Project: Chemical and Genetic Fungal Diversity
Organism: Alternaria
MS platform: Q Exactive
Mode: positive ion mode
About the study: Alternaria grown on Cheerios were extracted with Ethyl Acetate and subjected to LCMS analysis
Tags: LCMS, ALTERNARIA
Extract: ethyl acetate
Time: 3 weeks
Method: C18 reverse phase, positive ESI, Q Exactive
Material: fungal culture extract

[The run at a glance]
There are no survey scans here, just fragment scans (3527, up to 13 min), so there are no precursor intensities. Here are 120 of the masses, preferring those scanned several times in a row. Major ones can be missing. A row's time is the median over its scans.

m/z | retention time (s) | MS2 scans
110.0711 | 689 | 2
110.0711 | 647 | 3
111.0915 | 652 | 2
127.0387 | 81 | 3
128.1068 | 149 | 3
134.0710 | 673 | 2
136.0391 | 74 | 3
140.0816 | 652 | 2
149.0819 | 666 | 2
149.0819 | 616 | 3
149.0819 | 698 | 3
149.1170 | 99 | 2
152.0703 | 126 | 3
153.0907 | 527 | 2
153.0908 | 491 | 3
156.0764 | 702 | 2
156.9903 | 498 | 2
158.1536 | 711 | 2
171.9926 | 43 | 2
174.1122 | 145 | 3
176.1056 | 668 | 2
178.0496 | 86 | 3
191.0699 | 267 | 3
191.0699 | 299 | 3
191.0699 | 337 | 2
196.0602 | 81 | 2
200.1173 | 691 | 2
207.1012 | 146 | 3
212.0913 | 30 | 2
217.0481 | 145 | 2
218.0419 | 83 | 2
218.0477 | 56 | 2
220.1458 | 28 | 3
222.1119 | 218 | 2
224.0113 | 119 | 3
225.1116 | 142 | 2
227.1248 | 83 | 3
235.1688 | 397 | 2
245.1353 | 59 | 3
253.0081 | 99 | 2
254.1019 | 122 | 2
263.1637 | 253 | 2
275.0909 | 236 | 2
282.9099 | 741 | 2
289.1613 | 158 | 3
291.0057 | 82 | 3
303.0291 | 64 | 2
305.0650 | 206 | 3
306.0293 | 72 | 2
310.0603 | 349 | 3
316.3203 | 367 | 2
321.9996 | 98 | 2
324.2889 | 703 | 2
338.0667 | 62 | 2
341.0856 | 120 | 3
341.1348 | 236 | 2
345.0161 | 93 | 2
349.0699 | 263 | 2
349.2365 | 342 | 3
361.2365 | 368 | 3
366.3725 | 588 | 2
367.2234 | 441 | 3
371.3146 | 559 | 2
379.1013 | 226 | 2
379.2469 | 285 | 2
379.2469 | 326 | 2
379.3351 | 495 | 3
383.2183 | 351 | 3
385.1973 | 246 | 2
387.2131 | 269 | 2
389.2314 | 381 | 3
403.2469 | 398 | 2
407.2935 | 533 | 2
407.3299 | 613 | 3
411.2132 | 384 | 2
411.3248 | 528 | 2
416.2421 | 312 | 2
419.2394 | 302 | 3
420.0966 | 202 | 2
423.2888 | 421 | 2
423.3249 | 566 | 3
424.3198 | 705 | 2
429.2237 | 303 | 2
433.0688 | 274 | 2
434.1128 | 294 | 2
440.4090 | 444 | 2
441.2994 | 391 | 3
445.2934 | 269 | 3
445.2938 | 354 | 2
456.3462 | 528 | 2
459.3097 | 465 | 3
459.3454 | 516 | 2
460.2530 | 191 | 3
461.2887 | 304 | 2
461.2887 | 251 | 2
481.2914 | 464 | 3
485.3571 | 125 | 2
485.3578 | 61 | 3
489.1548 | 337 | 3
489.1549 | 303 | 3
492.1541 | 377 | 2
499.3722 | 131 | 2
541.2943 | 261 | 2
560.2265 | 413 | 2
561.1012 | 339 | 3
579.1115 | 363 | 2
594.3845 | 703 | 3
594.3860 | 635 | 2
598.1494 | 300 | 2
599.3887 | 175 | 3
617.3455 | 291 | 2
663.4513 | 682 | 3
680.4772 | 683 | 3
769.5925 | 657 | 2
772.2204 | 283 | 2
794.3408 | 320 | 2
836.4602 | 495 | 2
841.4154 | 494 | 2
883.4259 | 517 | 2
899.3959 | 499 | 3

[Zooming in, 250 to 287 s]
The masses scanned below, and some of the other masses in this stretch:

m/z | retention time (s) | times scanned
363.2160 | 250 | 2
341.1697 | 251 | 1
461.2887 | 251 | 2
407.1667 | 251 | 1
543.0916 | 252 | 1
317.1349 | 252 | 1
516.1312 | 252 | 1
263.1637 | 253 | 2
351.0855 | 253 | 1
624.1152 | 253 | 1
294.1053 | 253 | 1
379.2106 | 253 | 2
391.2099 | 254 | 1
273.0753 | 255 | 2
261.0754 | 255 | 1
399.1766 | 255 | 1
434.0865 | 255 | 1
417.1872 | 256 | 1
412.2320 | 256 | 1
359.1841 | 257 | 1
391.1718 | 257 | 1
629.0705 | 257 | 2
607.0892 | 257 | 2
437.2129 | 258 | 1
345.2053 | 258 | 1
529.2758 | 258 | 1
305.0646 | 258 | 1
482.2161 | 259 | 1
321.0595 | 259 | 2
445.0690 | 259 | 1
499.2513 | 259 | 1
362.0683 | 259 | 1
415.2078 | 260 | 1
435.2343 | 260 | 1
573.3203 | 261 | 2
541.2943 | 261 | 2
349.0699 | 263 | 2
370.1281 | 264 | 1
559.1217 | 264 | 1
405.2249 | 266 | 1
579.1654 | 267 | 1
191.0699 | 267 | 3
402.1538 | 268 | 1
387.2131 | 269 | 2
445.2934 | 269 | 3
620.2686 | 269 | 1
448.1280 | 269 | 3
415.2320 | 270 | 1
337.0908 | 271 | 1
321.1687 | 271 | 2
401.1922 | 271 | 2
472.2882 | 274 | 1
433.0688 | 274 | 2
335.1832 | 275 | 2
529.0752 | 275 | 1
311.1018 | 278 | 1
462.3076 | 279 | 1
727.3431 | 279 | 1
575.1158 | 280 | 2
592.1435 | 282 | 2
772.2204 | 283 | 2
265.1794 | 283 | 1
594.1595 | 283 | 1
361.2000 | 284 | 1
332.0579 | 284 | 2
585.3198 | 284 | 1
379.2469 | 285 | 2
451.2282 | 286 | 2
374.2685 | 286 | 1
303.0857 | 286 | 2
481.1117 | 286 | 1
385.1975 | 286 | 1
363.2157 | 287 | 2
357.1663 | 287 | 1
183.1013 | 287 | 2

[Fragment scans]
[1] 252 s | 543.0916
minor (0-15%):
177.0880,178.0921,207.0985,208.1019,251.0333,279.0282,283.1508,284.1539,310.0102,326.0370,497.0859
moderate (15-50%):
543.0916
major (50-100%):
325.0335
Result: No formula scored well. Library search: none.

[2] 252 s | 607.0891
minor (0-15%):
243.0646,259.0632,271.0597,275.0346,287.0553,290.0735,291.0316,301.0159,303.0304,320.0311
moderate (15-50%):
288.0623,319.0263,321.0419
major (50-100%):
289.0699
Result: Tentative composition C30H23O12S+.
Peaks: m/z 321.0419 C15H13O6S+ | m/z 319.0263 C15H11O6S+ | m/z 301.0159 C15H9O5S+ | m/z 291.0316 C14H11O5S+ | m/z 289.0699 C15H13O6+ | m/z 288.0623 C15H12O6+• | m/z 287.0553 C15H11O6+ | m/z 271.0597 C15H11O5+ | m/z 243.0646 C14H11O4+

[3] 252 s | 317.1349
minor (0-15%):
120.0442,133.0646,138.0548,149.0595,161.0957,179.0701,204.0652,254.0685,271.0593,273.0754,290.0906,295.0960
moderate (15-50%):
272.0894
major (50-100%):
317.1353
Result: The ion is C16H22NaO5+. Another ion of the same compound would help confirm this.

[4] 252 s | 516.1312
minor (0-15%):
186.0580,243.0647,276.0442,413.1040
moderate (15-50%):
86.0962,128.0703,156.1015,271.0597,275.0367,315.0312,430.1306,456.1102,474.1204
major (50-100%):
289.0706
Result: Precursor loses C2H2O to 474.1204, C2H4O2 to 456.1102, C3H2O3 to 430.1306. Fragments with one fitting formula: 156.1015 C8H14NO2+, 128.0703 C6H10NO2+, 86.0962 C5H12N+. Candidate ion formulas, none certain: C25H26NO9S+ 0.46. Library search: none.

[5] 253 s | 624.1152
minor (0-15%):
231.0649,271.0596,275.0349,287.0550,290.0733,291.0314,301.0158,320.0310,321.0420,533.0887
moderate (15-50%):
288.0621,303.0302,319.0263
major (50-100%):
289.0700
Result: Ion C30H26NO12S+, likely [M+NH4]+ of C30H22O12S; structure open.
Peaks: m/z 321.0420 C15H13O6S+ | m/z 319.0263 C15H11O6S+ | m/z 301.0158 C15H9O5S+ | m/z 291.0314 C14H11O5S+ | m/z 289.0700 C15H13O6+ | m/z 288.0621 C15H12O6+• | m/z 287.0550 C15H11O6+ | m/z 271.0596 C15H11O5+ | m/z 231.0649 C13H11O4+

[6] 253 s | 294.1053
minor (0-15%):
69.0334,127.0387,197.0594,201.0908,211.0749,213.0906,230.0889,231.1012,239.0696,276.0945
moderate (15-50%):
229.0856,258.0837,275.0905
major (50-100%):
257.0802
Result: Ion C15H17O6+, likely [M+H]+ of C15H16O6; structure open. The selected precursor is its M+1 isotope peak.

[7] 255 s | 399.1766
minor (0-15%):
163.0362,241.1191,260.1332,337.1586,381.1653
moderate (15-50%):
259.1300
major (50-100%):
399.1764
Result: Ion C21H28NaO6+, likely [M+Na]+ of C21H28O6; structure open.
Chance of each structure for C21H28O6 [M+Na]+: Talarolutin C, CC1CC(=O)C2=C(O1)OC1(C)CCC3(O)C(C)(C)C4OC4C(=O)C3(C)C1C2 (13%) | CC1CC2=C(CC3C(C)(CCC4(O)C(C)(C)C5OC5C(=O)C34C)O2)C(=O)O1 (5%) | not listed (82%)
Peaks: m/z 399.1764 C21H28NaO6+ (precursor) | m/z 381.1653 C21H26NaO5+ | m/z 259.1300 C14H20NaO3+ | m/z 241.1191 C14H18NaO2+ | m/z 163.0362 C7H8NaO3+

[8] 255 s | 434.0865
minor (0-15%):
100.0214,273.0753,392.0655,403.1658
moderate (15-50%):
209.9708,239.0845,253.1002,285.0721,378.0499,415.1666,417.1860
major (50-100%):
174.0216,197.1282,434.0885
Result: No formula scored well. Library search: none.

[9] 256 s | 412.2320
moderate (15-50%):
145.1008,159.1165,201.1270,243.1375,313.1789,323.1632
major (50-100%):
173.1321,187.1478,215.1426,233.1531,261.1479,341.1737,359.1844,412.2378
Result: Candidate ion formulas, none certain: C21H34NO7+ 0.82. If C21H34NO7+: peaks explained: 359.1844 C21H27O5+, 341.1737 C21H25O4+, 323.1632 C21H23O3+, 313.1789 C20H25O3+, 261.1479 C16H21O3+, 233.1531 C15H21O2+, 215.1426 C15H19O+, 201.1270 C14H17O+, 187.1478 C14H19+, 173.1321 C13H17+, 159.1165 C12H15+, 145.1008 C11H13+. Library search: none.

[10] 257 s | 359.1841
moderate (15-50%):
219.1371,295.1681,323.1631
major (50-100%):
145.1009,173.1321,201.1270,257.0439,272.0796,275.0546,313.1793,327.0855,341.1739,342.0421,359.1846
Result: Precursor loses H2O to 341.1739, 2 H2O to 323.1631, CH2O2 to 313.1793, CH2O2 + H2O to 295.1681. Fragments with one fitting formula: 173.1321 C13H17+, 145.1009 C11H13+. No formula scored well. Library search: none.

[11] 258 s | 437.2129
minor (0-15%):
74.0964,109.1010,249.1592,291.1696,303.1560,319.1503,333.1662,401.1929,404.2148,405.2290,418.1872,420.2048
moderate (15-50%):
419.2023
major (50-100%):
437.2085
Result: Precursor loses H2O to 419.2023, 2 H2O to 401.1929. Fragments with one fitting formula: 109.1010 C8H13+, 74.0964 C4H12N+. No formula scored well. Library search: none.

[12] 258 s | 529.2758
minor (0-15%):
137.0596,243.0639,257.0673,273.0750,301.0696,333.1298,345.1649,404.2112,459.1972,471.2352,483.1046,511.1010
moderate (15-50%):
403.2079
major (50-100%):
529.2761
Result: Tentative composition C28H42NaO8+.
Peaks: m/z 529.2761 C28H42NaO8+ (precursor) | m/z 471.2352 C25H36NaO7+ | m/z 459.1972 C23H32NaO8+ | m/z 403.2079 C21H32NaO6+ | m/z 333.1298 C16H22NaO6+ | m/z 273.0750 C15H13O5+ | m/z 243.0639 C14H11O4+

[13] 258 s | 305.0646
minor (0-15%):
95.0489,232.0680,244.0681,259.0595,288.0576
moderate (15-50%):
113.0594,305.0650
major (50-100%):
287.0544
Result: Ion C15H13O7+, likely [M+H]+ of C15H12O7; structure open.
Peaks: m/z 305.0650 C15H13O7+ (precursor) | m/z 287.0544 C15H11O6+ | m/z 259.0595 C14H11O5+ | m/z 95.0489 C6H7O+

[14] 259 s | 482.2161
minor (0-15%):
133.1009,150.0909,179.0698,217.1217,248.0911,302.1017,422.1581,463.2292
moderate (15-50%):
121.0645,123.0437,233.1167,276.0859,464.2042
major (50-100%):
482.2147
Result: Ion C27H32NO7+, likely [M+H]+ of C27H31NO7; structure open.
Peaks: m/z 482.2147 C27H32NO7+ (precursor) | m/z 422.1581 C24H24NO6+ | m/z 302.1017 C16H16NO5+ | m/z 276.0859 C14H14NO5+ | m/z 248.0911 C13H14NO4+ | m/z 233.1167 C14H17O3+ | m/z 217.1217 C14H17O2+ | m/z 179.0698 C10H11O3+ | m/z 150.0909 C9H12NO+ | m/z 133.1009 C10H13+ | m/z 123.0437 C7H7O2+ | m/z 121.0645 C8H9O+

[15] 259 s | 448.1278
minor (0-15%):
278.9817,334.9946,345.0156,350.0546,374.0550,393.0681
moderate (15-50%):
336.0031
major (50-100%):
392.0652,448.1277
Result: Reads as metal adduct ion.

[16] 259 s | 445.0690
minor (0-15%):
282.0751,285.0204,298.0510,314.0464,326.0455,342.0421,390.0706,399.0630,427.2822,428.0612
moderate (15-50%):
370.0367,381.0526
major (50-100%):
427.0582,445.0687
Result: Tentative composition C20H17N2O8S+.
Peaks: m/z 445.0687 C20H17N2O8S+ (precursor) | m/z 427.0582 C20H15N2O7S+ | m/z 399.0630 C19H15N2O6S+ | m/z 381.0526 C19H13N2O5S+ | m/z 370.0367 C18H12NO6S+ | m/z 342.0421 C17H12NO5S+ | m/z 285.0204 C15H9O4S+ | m/z 282.0751 C16H12NO4+

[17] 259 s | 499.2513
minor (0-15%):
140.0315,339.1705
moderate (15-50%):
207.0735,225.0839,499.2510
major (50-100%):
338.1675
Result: Tentative composition C24H36N4NaO6+.
Peaks: m/z 499.2510 C24H36N4NaO6+ (precursor) | m/z 338.1675 C14H25N3NaO5+ | m/z 225.0839 C8H14N2NaO4+ | m/z 207.0735 C8H12N2NaO3+ | m/z 140.0315 C4H7NNaO3+

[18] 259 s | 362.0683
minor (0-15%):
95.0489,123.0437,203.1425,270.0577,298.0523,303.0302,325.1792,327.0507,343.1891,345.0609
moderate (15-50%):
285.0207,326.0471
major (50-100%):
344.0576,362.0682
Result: Ion C17H16NO6S+, likely [M+H]+ of C17H15NO6S; structure open.
Peaks: m/z 362.0682 C17H16NO6S+ (precursor) | m/z 344.0576 C17H14NO5S+ | m/z 326.0471 C17H12NO4S+ | m/z 298.0523 C16H12NO3S+ | m/z 285.0207 C15H9O4S+ | m/z 270.0577 C15H12NO2S+ | m/z 123.0437 C7H7O2+

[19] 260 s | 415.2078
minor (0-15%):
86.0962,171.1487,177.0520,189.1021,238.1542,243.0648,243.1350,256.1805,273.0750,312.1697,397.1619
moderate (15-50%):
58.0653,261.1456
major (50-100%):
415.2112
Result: Fragments with one fitting formula: 171.1487 C9H19N2O+, 86.0962 C5H12N+, 58.0653 C3H8N+. Candidate ion formulas, none certain: C20H27N6O4+ 0.25. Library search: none.

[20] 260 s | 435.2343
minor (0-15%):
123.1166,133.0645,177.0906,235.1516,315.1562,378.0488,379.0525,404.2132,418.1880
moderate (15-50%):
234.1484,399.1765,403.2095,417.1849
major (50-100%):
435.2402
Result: Fragments with one fitting formula: 123.1166 C9H15+. No formula scored well. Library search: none.

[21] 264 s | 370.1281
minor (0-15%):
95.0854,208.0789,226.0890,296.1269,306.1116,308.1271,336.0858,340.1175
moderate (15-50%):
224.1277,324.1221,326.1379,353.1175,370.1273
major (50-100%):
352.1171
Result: Tentative composition C20H20NO6+.
Peaks: m/z 370.1273 C20H20NO6+ (precursor) | m/z 352.1171 C20H18NO5+ | m/z 340.1175 C19H18NO5+ | m/z 336.0858 C19H14NO5+ | m/z 326.1379 C19H20NO4+ | m/z 324.1221 C19H18NO4+ | m/z 308.1271 C19H18NO3+ | m/z 306.1116 C19H16NO3+ | m/z 296.1269 C18H18NO3+ | m/z 95.0854 C7H11+

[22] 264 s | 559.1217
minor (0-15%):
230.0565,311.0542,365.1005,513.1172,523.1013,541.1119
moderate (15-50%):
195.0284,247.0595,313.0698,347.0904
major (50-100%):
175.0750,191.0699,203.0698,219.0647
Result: The ion is C30H23O11+.
Peaks: m/z 541.1119 C30H21O10+ | m/z 523.1013 C30H19O9+ | m/z 513.1172 C29H21O9+ | m/z 365.1005 C21H17O6+ | m/z 347.0904 C21H15O5+ | m/z 313.0698 C17H13O6+ | m/z 311.0542 C17H11O6+ | m/z 247.0595 C13H11O5+ | m/z 230.0565 C13H10O4+• | m/z 219.0647 C12H11O4+ | m/z 203.0698 C12H11O3+ | m/z 195.0284 C9H7O5+ | m/z 191.0699 C11H11O3+ | m/z 175.0750 C11H11O2+

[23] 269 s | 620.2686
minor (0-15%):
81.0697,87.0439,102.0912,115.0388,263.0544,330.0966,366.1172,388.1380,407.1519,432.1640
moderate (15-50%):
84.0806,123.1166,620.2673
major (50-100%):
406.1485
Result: Candidate ion formulas, none certain: C31H42NO12+ 0.76. If C31H42NO12+: assigned product ions: 432.1640 C22H26NO8+, 406.1485 C20H24NO8+, 388.1380 C20H22NO7+, 366.1172 C17H20NO8+, 330.0966 C17H16NO6+, 263.0544 C13H11O6+, 123.1166 C9H15+, 115.0388 C5H7O3+, 87.0439 C4H7O2+, 81.0697 C6H9+. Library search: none.

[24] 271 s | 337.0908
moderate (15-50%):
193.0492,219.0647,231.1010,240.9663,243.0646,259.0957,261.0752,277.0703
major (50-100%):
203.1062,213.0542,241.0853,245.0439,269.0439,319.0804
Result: The ion is C16H17O8+.
Peaks: m/z 319.0804 C16H15O7+ | m/z 277.0703 C14H13O6+ | m/z 269.0439 C15H9O5+ | m/z 261.0752 C14H13O5+ | m/z 259.0957 C15H15O4+ | m/z 245.0439 C13H9O5+ | m/z 243.0646 C14H11O4+ | m/z 241.0853 C15H13O3+ | m/z 231.1010 C14H15O3+ | m/z 219.0647 C12H11O4+ | m/z 213.0542 C13H9O3+ | m/z 203.1062 C13H15O2+ | m/z 193.0492 C10H9O4+

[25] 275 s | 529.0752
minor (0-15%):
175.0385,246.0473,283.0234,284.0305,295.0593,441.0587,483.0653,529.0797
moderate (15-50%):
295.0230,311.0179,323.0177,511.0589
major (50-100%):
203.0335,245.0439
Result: Ion C28H17O11+, likely [M+H]+ of C28H16O11; structure open.
Peaks: m/z 529.0797 C28H17O11+ (precursor) | m/z 441.0587 C25H13O8+ | m/z 295.0593 C17H11O5+ | m/z 245.0439 C13H9O5+ | m/z 203.0335 C11H7O4+ | m/z 175.0385 C10H7O3+

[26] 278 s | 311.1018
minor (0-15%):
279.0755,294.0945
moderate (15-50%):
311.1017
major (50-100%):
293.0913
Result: The ion is C17H15N2O4+.
Peaks: m/z 311.1017 C17H15N2O4+ (precursor) | m/z 293.0913 C17H13N2O3+

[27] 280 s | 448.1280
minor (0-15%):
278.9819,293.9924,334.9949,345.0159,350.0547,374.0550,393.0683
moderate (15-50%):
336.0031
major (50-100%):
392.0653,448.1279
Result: Reads as metal adduct ion.

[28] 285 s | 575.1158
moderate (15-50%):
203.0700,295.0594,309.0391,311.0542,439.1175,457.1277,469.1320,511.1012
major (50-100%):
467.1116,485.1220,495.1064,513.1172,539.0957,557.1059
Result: Ion C30H23O12+, likely [M+H]+ of C30H22O12; structure open.
Peaks: m/z 557.1059 C30H21O11+ | m/z 539.0957 C30H19O10+ | m/z 513.1172 C29H21O9+ | m/z 511.1012 C29H19O9+ | m/z 495.1064 C29H19O8+ | m/z 485.1220 C28H21O8+ | m/z 467.1116 C28H19O7+ | m/z 457.1277 C27H21O7+ | m/z 439.1175 C27H19O6+ | m/z 311.0542 C17H11O6+ | m/z 309.0391 C17H9O6+ | m/z 295.0594 C17H11O5+ | m/z 203.0700 C12H11O3+

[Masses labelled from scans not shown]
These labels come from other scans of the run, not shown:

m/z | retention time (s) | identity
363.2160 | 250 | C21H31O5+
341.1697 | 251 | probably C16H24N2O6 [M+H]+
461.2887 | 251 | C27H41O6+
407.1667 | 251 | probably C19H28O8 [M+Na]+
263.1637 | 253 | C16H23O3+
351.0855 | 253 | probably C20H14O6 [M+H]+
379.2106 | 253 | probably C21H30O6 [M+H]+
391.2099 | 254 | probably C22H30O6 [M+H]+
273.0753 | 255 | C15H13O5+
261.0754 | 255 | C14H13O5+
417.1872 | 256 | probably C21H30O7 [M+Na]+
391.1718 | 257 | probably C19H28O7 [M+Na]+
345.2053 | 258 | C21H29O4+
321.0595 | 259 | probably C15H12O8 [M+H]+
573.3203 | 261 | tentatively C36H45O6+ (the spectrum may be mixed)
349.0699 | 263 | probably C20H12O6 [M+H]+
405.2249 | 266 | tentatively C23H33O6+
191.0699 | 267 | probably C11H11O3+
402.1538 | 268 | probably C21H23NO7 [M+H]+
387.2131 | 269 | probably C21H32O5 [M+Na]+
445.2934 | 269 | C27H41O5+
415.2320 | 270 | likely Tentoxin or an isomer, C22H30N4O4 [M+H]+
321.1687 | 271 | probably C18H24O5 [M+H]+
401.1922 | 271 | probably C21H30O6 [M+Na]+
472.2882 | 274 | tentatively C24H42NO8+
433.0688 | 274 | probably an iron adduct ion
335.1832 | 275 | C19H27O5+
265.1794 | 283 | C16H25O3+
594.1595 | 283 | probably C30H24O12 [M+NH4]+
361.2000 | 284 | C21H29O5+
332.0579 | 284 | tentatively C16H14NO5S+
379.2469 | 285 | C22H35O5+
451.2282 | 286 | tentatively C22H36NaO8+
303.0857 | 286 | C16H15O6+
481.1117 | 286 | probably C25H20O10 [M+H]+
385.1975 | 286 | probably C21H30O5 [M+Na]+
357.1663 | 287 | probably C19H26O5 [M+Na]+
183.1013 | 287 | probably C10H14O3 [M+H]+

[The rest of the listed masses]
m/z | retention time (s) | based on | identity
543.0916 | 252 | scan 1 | unknown
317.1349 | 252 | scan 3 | probably C16H22NaO5+
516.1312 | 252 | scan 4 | unknown
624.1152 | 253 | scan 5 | probably C30H22O12S [M+NH4]+
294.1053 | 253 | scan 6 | perhaps an isotope peak of C15H17O6+
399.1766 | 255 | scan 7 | probably C21H28O6 [M+Na]+
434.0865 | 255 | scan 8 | unknown
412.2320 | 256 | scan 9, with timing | probably [M+NH4]+ of the molecule that gives 417.1872 (C21H30O7)
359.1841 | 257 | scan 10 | unknown
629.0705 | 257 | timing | probably [M+Na]+ of the molecule that gives 624.1152 (C30H22O12S)
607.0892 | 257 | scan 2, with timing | probably [M+H]+ of the molecule that gives 624.1152 (C30H22O12S)
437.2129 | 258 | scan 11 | unknown
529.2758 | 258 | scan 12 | tentatively C28H42NaO8+
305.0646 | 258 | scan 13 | probably C15H12O7 [M+H]+
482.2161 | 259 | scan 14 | probably C27H31NO7 [M+H]+
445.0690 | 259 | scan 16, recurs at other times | tentatively C20H17N2O8S+ (perhaps background, or a peak's tail)
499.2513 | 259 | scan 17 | tentatively C24H36N4NaO6+
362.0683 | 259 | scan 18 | probably C17H15NO6S [M+H]+
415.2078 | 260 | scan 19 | unknown
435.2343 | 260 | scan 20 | unknown
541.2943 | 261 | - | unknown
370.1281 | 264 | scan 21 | tentatively C20H20NO6+
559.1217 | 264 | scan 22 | C30H23O11+
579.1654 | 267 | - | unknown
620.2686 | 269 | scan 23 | unknown
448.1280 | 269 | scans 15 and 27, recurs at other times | probably a metal adduct ion (perhaps background, or a peak's tail)
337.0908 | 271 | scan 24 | C16H17O8+
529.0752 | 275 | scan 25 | probably C28H16O11 [M+H]+
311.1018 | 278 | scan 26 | C17H15N2O4+
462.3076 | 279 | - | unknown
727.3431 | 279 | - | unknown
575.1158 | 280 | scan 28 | probably C30H22O12 [M+H]+
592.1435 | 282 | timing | probably [M+NH4]+ of the molecule that gives 575.1158 (C30H22O12)
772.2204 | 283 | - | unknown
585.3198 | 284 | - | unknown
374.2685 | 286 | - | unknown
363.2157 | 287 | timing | probably [M+H]+ of the molecule that gives 385.1975 (C21H30O5)

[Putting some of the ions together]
- At 253 s, 3 masses probably come from one molecule, C30H22O12S: 624.1152 [M+NH4]+, 607.0892 [M+H]+ and 629.0705 [M+Na]+.
- At 256 s, 2 masses probably come from one molecule, C21H30O7: 417.1872 [M+Na]+ and 412.2320 [M+NH4]+.
- At 280 s, 2 masses probably come from one molecule, C30H22O12: 575.1158 [M+H]+ and 592.1435 [M+NH4]+.
- At 286 s, 2 masses probably come from one molecule, C21H30O5: 385.1975 [M+Na]+ and 363.2157 [M+H]+.